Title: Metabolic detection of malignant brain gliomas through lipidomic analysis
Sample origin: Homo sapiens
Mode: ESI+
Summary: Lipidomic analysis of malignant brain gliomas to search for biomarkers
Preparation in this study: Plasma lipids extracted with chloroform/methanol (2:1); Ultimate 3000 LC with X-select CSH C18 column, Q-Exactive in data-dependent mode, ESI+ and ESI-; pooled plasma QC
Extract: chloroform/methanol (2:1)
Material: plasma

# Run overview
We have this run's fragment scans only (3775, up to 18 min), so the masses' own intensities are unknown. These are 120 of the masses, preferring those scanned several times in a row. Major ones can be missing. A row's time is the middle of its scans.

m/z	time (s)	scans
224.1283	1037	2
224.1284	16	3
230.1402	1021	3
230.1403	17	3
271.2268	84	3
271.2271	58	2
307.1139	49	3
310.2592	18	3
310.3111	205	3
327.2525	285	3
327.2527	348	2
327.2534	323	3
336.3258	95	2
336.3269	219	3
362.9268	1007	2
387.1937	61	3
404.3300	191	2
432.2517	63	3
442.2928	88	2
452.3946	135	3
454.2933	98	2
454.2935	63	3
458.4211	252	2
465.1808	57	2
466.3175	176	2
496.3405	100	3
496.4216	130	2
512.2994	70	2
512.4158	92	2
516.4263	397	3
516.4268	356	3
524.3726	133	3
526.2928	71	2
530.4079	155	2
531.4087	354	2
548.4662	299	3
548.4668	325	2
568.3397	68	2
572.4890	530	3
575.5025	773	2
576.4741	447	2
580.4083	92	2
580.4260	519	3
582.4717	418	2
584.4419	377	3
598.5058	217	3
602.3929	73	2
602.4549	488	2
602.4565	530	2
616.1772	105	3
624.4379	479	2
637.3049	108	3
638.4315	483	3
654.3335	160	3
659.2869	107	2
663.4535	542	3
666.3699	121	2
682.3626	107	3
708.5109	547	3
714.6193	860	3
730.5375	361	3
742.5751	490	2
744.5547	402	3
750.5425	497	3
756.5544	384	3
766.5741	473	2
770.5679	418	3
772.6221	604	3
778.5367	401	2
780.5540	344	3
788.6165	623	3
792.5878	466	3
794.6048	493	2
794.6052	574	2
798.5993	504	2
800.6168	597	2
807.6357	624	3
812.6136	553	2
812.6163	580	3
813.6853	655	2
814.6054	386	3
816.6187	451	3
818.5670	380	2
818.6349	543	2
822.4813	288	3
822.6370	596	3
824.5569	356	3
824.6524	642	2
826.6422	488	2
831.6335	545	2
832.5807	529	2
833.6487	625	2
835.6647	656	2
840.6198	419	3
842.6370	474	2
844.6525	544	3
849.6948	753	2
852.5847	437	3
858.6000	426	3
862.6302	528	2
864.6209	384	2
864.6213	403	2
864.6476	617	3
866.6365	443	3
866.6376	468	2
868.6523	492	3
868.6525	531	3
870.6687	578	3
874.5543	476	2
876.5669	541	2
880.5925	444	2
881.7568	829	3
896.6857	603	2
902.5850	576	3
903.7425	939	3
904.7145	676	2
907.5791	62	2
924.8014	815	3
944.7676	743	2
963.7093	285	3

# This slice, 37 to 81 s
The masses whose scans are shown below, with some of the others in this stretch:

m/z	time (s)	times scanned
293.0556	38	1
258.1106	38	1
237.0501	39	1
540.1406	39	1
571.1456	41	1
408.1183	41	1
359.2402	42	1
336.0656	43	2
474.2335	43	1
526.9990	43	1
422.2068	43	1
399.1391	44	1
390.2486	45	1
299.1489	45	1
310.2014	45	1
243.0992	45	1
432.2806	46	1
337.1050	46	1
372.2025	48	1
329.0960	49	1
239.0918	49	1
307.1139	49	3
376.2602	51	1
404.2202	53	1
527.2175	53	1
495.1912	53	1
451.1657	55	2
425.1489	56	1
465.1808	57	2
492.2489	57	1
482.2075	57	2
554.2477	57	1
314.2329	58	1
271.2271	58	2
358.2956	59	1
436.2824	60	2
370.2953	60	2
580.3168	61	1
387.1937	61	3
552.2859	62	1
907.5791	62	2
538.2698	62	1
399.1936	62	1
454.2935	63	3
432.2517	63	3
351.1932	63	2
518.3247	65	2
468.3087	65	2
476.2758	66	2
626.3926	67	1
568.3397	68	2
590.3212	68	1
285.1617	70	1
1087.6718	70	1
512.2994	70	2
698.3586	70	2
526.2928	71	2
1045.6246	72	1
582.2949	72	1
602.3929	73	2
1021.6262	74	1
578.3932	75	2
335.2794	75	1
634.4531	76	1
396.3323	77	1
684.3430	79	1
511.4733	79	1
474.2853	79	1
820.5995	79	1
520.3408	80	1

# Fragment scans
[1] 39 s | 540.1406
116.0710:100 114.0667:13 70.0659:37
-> Tentative composition C26H29ClF2NO5S+.
Peaks: m/z 116.0710 C5H10NO2+; m/z 70.0659 C4H8N+

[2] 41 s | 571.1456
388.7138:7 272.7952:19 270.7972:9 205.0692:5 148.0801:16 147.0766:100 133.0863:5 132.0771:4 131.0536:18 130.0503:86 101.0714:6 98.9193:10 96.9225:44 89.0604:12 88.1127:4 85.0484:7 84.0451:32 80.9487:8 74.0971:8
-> Small ions: 147.0766 C5H11N2O3+, 130.0503 C5H8NO3+, 101.0714 C4H9N2O+, 89.0604 C4H9O2+, 84.0451 C4H6NO+, 74.0971 C4H12N+. Possible markers: 84.0451 (glutamate or glutamine fragment). Formula: undetermined. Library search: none.

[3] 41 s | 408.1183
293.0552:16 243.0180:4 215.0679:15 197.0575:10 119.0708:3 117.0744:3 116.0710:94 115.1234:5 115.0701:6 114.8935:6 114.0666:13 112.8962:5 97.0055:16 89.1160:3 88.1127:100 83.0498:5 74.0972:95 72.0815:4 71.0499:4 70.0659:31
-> Small ions: 116.0710 C5H10NO2+, 115.1234 C6H15N2+, 88.1127 C5H14N+, 74.0972 C4H12N+, 70.0659 C4H8N+. Possible markers: 70.0659 (proline immonium). Ranked ion formulas (unconfirmed): C21H18N3O6+, score 0.18; C14H23N3O9P+, score 0.09. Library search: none.

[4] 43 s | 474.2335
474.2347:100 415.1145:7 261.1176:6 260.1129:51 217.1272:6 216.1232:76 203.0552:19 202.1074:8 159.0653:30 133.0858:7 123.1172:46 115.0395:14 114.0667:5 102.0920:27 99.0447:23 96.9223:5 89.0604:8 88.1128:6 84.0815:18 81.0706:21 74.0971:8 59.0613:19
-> Tentative composition C22H36NO10+.
Peaks: m/z 474.2347 C22H36NO10+ (precursor); m/z 260.1129 C11H18NO6+; m/z 216.1232 C10H18NO4+; m/z 203.0552 C8H11O6+; m/z 202.1074 C9H16NO4+; m/z 159.0653 C7H11O4+; m/z 133.0858 C6H13O3+; m/z 123.1172 C9H15+; m/z 115.0395 C5H7O3+; m/z 102.0920 C5H12NO+; m/z 99.0447 C5H7O2+; m/z 89.0604 C4H9O2+; m/z 88.1128 C5H14N+; m/z 84.0815 C5H10N+; m/z 81.0706 C6H9+; m/z 74.0971 C4H12N+

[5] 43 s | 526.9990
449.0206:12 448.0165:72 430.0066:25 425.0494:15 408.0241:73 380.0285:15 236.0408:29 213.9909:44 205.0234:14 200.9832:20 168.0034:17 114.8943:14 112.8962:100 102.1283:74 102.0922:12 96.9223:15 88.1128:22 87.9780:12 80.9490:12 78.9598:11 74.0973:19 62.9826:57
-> Small ions: 102.1283 C6H16N+, 102.0922 C5H12NO+, 88.1128 C5H14N+, 74.0973 C4H12N+. Formula: undetermined. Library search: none.

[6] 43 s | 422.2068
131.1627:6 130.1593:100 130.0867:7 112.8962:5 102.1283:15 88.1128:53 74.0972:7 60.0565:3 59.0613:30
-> Small ions: 130.1593 C8H20N+, 102.1283 C6H16N+, 88.1128 C5H14N+, 74.0972 C4H12N+, 59.0613 C2H7N2+. Ranked ion formulas (unconfirmed): C24H28N3O4+, score 0.40. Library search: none.

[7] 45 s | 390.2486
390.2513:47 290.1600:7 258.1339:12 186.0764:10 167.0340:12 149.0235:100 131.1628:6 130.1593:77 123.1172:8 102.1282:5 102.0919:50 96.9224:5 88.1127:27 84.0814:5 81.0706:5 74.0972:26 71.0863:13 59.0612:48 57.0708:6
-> Tentative composition C19H36NO7+. The call may need more than this one scan.
Peaks: m/z 390.2513 C19H36NO7+ (precursor); m/z 290.1600 C13H24NO6+; m/z 258.1339 C12H20NO5+; m/z 186.0764 C8H12NO4+; m/z 167.0340 C8H7O4+; m/z 149.0235 C8H5O3+; m/z 130.1593 C8H20N+; m/z 123.1172 C9H15+; m/z 102.1282 C6H16N+; m/z 102.0919 C5H12NO+; m/z 88.1127 C5H14N+; m/z 84.0814 C5H10N+; m/z 81.0706 C6H9+; m/z 74.0972 C4H12N+; m/z 71.0863 C5H11+; m/z 57.0708 C4H9+

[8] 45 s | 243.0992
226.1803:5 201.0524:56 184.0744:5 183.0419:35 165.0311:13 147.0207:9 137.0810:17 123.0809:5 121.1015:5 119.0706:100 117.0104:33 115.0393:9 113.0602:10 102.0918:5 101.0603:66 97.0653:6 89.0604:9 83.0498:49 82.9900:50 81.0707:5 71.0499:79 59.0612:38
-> Neutral losses: C3H6 to 201.0524. Ranked ion formulas (unconfirmed): C8H20O6P+, score 0.85. Top candidate: [M+H]+ of C8H19O6P. If C8H20O6P+: assigned product ions: 201.0524 C5H14O6P+, 183.0419 C5H12O5P+, 165.0311 C5H10O4P+, 147.0207 C5H8O3P+, 123.0809 C8H11O+, 119.0706 C5H11O3+, 115.0393 C5H7O3+, 113.0602 C6H9O2+, 101.0603 C5H9O2+, 97.0653 C6H9O+, 89.0604 C4H9O2+, 83.0498 C5H7O+, 82.9900 H4O3P+, 81.0707 C6H9+, 71.0499 C4H7O+. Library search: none.

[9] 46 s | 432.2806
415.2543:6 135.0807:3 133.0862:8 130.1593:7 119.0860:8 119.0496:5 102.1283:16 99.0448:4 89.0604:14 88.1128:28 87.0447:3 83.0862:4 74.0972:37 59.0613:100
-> Tentative composition C18H42NO10+. The call may need more than this one scan. Some main peaks are unassigned, so the spectrum may be mixed.

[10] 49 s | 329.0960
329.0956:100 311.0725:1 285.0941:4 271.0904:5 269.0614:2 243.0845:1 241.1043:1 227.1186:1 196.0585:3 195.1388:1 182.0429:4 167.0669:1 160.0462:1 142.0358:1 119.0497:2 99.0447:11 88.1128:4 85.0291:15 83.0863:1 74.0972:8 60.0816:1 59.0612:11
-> Tentative composition C11H18N2NaO8+. Another ion of the same compound would help confirm this.
Peaks: m/z 329.0956 C11H18N2NaO8+ (precursor); m/z 271.0904 C9H16N2NaO6+ (C2H2O2 lost); m/z 196.0585 C7H11NNaO4+; m/z 182.0429 C6H9NNaO4+; m/z 167.0669 C4H11N2O5+; m/z 142.0358 C2H8NO6+; m/z 119.0497 C8H7O+; m/z 99.0447 C5H7O2+; m/z 88.1128 C5H14N+; m/z 85.0291 C4H5O2+; m/z 83.0863 C6H11+; m/z 74.0972 C4H12N+; m/z 60.0816 C3H10N+; m/z 59.0612 C2H7N2+

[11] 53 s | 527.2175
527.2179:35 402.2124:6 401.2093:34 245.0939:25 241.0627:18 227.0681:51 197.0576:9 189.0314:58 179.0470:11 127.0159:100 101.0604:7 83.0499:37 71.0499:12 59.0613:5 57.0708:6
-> C22H41O10P2+; most likely C22H40O10P2 as [M+H]+. No structure assigned.
Chance of each structure for C22H40O10P2 [M+H]+: COP(=O)(OC)OCC(CO)(CO)COP(=O)(OC)Oc1ccc(C(C)(C)C)cc1C(C)(C)C (in silico), p=0.14; none of these, p=0.86
Peaks: m/z 527.2179 C22H41O10P2+ (precursor); m/z 401.2093 C20H34O6P+; m/z 245.0939 C11H18O4P+; m/z 241.0627 C11H14O4P+; m/z 227.0681 C7H16O6P+; m/z 197.0576 C6H14O5P+; m/z 189.0314 C7H10O4P+; m/z 179.0470 C6H12O4P+; m/z 127.0159 C2H8O4P+; m/z 101.0604 C5H9O2+; m/z 83.0499 C5H7O+; m/z 71.0499 C4H7O+; m/z 57.0708 C4H9+

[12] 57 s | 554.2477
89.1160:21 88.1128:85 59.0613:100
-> Small ions: 88.1128 C5H14N+, 59.0613 C2H7N2+. Formula: undetermined. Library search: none.

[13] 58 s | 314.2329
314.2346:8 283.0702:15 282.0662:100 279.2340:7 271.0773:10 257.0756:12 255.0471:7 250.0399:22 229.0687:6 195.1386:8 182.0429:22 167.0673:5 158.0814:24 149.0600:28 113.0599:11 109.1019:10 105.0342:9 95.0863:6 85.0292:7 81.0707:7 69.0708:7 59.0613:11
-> Tentative composition C17H32NO4+. A better scan would help confirm this. Some main peaks are unassigned, so the spectrum may be mixed.

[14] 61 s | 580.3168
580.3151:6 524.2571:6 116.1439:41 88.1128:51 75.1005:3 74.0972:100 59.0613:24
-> Small ions: 116.1439 C7H18N+, 88.1128 C5H14N+, 74.0972 C4H12N+, 59.0613 C2H7N2+. Formula: undetermined. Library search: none.

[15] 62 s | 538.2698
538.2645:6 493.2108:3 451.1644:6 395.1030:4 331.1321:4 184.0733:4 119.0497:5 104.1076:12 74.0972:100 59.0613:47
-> Small ions: 104.1076 C5H14NO+, 74.0972 C4H12N+, 59.0613 C2H7N2+. Formula: undetermined. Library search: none.

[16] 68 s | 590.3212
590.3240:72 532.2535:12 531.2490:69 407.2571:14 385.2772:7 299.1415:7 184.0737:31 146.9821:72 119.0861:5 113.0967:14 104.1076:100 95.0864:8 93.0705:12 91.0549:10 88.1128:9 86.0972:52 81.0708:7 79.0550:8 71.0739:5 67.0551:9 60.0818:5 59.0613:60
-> A weak lead: LPC 22:6, C30H50NO7P, [M+Na]+.
Peaks: m/z 590.3240 C30H50NNaO7P+ (precursor); m/z 531.2490 C27H41NaO7P+ (C3H9N lost); m/z 385.2772 C25H37O3+; m/z 146.9821 C2H5NaO4P+; m/z 119.0861 C9H11+; m/z 113.0967 C7H13O+; m/z 104.1076 C5H14NO+; m/z 95.0864 C7H11+; m/z 93.0705 C7H9+; m/z 91.0549 C7H7+; m/z 88.1128 C5H14N+; m/z 86.0972 C5H12N+; m/z 81.0708 C6H9+; m/z 79.0550 C6H7+; m/z 67.0551 C5H7+; m/z 60.0818 C3H10N+

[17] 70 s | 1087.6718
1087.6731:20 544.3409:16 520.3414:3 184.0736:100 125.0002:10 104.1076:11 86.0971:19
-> Tentative composition C56H101N2O14P2+.
Peaks: m/z 1087.6731 C56H101N2O14P2+ (precursor); m/z 184.0736 C5H15NO4P+; m/z 125.0002 C2H6O4P+; m/z 104.1076 C5H14NO+; m/z 86.0971 C5H12N+

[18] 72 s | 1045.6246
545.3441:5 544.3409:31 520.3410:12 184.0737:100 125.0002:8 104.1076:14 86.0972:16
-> Small ions: 104.1076 C5H14NO+, 86.0972 C5H12N+. Formula: undetermined. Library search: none.

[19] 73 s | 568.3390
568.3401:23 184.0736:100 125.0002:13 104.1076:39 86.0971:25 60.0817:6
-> Elutes with scan 16, and the two masses fit one molecule, C30H50NO7P, as [M+Na]+ there and [M+H]+ here. Fragments are those of a lysophosphatidylcholine. Mass fits LPC 22:6, C30H50NO7P, as [M+H]+.
Peaks: m/z 568.3401 C30H51NO7P+ (precursor); m/z 184.0736 C5H15NO4P+; m/z 125.0002 C2H6O4P+; m/z 104.1076 C5H14NO+; m/z 86.0971 C5H12N+; m/z 60.0817 C3H10N+

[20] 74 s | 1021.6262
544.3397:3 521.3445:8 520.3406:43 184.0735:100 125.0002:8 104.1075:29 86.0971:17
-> Small ions: 104.1075 C5H14NO+, 86.0971 C5H12N+. Possible markers: 104.1075 (choline). Formula: undetermined. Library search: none.

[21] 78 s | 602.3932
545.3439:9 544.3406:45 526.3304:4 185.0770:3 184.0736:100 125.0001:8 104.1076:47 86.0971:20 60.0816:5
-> Small ions: 104.1076 C5H14NO+, 86.0971 C5H12N+. Possible markers: 104.1076 (choline). Formula: undetermined. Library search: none.

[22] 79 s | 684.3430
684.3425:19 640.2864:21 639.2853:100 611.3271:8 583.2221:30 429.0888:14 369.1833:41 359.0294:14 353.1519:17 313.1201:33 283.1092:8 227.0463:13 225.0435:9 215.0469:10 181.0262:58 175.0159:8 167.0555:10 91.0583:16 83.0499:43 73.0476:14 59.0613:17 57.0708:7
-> Neutral losses: C2H7N to 639.2853. Small ions: 83.0499 C5H7O+, 59.0613 C2H7N2+, 57.0708 C4H9+. Formula: undetermined. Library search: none.

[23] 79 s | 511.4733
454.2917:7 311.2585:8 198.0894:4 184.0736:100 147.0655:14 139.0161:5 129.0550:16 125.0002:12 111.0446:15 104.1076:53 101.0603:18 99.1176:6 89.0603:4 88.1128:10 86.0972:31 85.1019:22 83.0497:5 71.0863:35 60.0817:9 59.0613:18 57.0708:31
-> Small ions: 104.1076 C5H14NO+, 99.1176 C7H15+, 88.1128 C5H14N+, 86.0972 C5H12N+, 85.1019 C6H13+, 71.0863 C5H11+, 60.0817 C3H10N+, 59.0613 C2H7N2+, 57.0708 C4H9+. Possible markers: 104.1076 (choline). Formula: undetermined. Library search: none.

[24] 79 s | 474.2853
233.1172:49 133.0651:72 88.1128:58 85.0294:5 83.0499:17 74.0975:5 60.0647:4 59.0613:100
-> Small ions: 88.1128 C5H14N+, 83.0499 C5H7O+, 59.0613 C2H7N2+. Formula: undetermined. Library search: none.

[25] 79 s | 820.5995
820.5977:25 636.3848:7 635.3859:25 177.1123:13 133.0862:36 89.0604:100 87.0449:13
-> C40H86NO15+; most likely C40H82O15 as [M+NH4]+. No structure assigned. A better scan would help confirm this.
Peaks: m/z 820.5977 C40H86NO15+ (precursor); m/z 636.3848 C27H58NO15+; m/z 635.3859 C28H59O15+; m/z 177.1123 C8H17O4+; m/z 133.0862 C6H13O3+; m/z 89.0604 C4H9O2+; m/z 87.0449 C4H7O2+

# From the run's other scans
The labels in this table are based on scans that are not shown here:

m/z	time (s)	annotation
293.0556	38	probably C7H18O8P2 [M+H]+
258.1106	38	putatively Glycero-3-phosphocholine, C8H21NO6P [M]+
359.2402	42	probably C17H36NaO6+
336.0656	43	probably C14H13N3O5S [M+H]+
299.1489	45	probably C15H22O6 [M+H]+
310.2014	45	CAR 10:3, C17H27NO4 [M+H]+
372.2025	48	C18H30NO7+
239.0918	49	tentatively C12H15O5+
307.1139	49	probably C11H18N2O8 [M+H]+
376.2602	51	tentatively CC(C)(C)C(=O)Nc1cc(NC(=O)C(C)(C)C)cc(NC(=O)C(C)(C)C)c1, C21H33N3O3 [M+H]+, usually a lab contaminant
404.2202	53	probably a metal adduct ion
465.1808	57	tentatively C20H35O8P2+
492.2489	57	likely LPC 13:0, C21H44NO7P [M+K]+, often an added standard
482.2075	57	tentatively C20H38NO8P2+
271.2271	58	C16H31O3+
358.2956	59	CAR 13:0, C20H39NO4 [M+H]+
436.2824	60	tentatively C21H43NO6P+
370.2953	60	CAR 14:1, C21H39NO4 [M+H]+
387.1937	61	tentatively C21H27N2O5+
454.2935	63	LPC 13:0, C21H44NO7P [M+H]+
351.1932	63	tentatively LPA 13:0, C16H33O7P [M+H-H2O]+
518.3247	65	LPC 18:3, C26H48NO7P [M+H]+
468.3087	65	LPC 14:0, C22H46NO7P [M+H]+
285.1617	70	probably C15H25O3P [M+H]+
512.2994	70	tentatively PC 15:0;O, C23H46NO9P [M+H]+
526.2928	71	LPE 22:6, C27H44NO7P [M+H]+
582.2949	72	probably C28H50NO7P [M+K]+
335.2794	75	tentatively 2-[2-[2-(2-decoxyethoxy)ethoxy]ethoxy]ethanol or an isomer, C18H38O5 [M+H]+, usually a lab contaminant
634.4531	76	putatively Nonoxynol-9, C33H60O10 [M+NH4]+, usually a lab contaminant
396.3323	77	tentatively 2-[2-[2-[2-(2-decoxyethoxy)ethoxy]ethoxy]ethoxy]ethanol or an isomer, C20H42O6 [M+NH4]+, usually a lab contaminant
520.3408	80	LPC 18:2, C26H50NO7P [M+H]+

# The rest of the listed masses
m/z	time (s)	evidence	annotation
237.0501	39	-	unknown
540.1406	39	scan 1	tentatively C26H29ClF2NO5S+
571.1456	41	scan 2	unknown
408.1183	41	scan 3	unknown
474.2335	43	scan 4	tentatively C22H36NO10+
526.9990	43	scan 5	unknown
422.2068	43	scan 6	unknown
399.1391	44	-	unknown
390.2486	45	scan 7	tentatively C19H36NO7+
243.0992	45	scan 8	unknown
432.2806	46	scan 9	tentatively C18H42NO10+ (the spectrum may be mixed)
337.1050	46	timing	probably [M+K]+ of the molecule that gives 299.1489 (C15H22O6)
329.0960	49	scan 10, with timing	probably [M+Na]+ of the molecule that gives 307.1139 (C11H18N2O8)
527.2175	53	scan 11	probably C22H40O10P2 [M+H]+
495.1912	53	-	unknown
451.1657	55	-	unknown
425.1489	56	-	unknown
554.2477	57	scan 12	unknown
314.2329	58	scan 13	tentatively C17H32NO4+ (the spectrum may be mixed)
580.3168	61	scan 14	unknown
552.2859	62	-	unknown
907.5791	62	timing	probably [2M+H]+ of the molecule that gives 454.2935 (LPC 13:0)
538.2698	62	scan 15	unknown
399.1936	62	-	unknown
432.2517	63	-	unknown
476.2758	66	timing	probably [M+Na]+ of the molecule that gives 454.2935 (LPC 13:0)
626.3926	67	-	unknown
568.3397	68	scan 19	LPC 22:6, C30H50NO7P [M+H]+
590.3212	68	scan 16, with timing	probably [M+Na]+ of the molecule that gives 568.3397 (LPC 22:6)
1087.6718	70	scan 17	tentatively C56H101N2O14P2+
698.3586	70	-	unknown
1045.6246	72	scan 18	unknown
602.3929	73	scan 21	unknown
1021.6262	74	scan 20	unknown
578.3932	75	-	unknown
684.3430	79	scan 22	unknown
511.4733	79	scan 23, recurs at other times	unknown (perhaps background, or a peak's tail)
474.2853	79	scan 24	unknown
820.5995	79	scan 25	probably C40H82O15 [M+NH4]+, in a PEG-type series, so probably a contaminant

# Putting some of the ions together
- At 45 s, 2 masses probably come from one molecule, C15H22O6: 299.1489 [M+H]+ and 337.1050 [M+K]+.
- At 49 s, 2 masses probably come from one molecule, C11H18N2O8: 307.1139 [M+H]+ and 329.0960 [M+Na]+.
- At 63 s, 3 masses probably come from one molecule, LPC 13:0 (C21H44NO7P): 454.2935 [M+H]+, 476.2758 [M+Na]+ and 907.5791 [2M+H]+.
- At 68 s, 2 masses probably come from one molecule, LPC 22:6 (C30H50NO7P): 568.3397 [M+H]+ and 590.3212 [M+Na]+.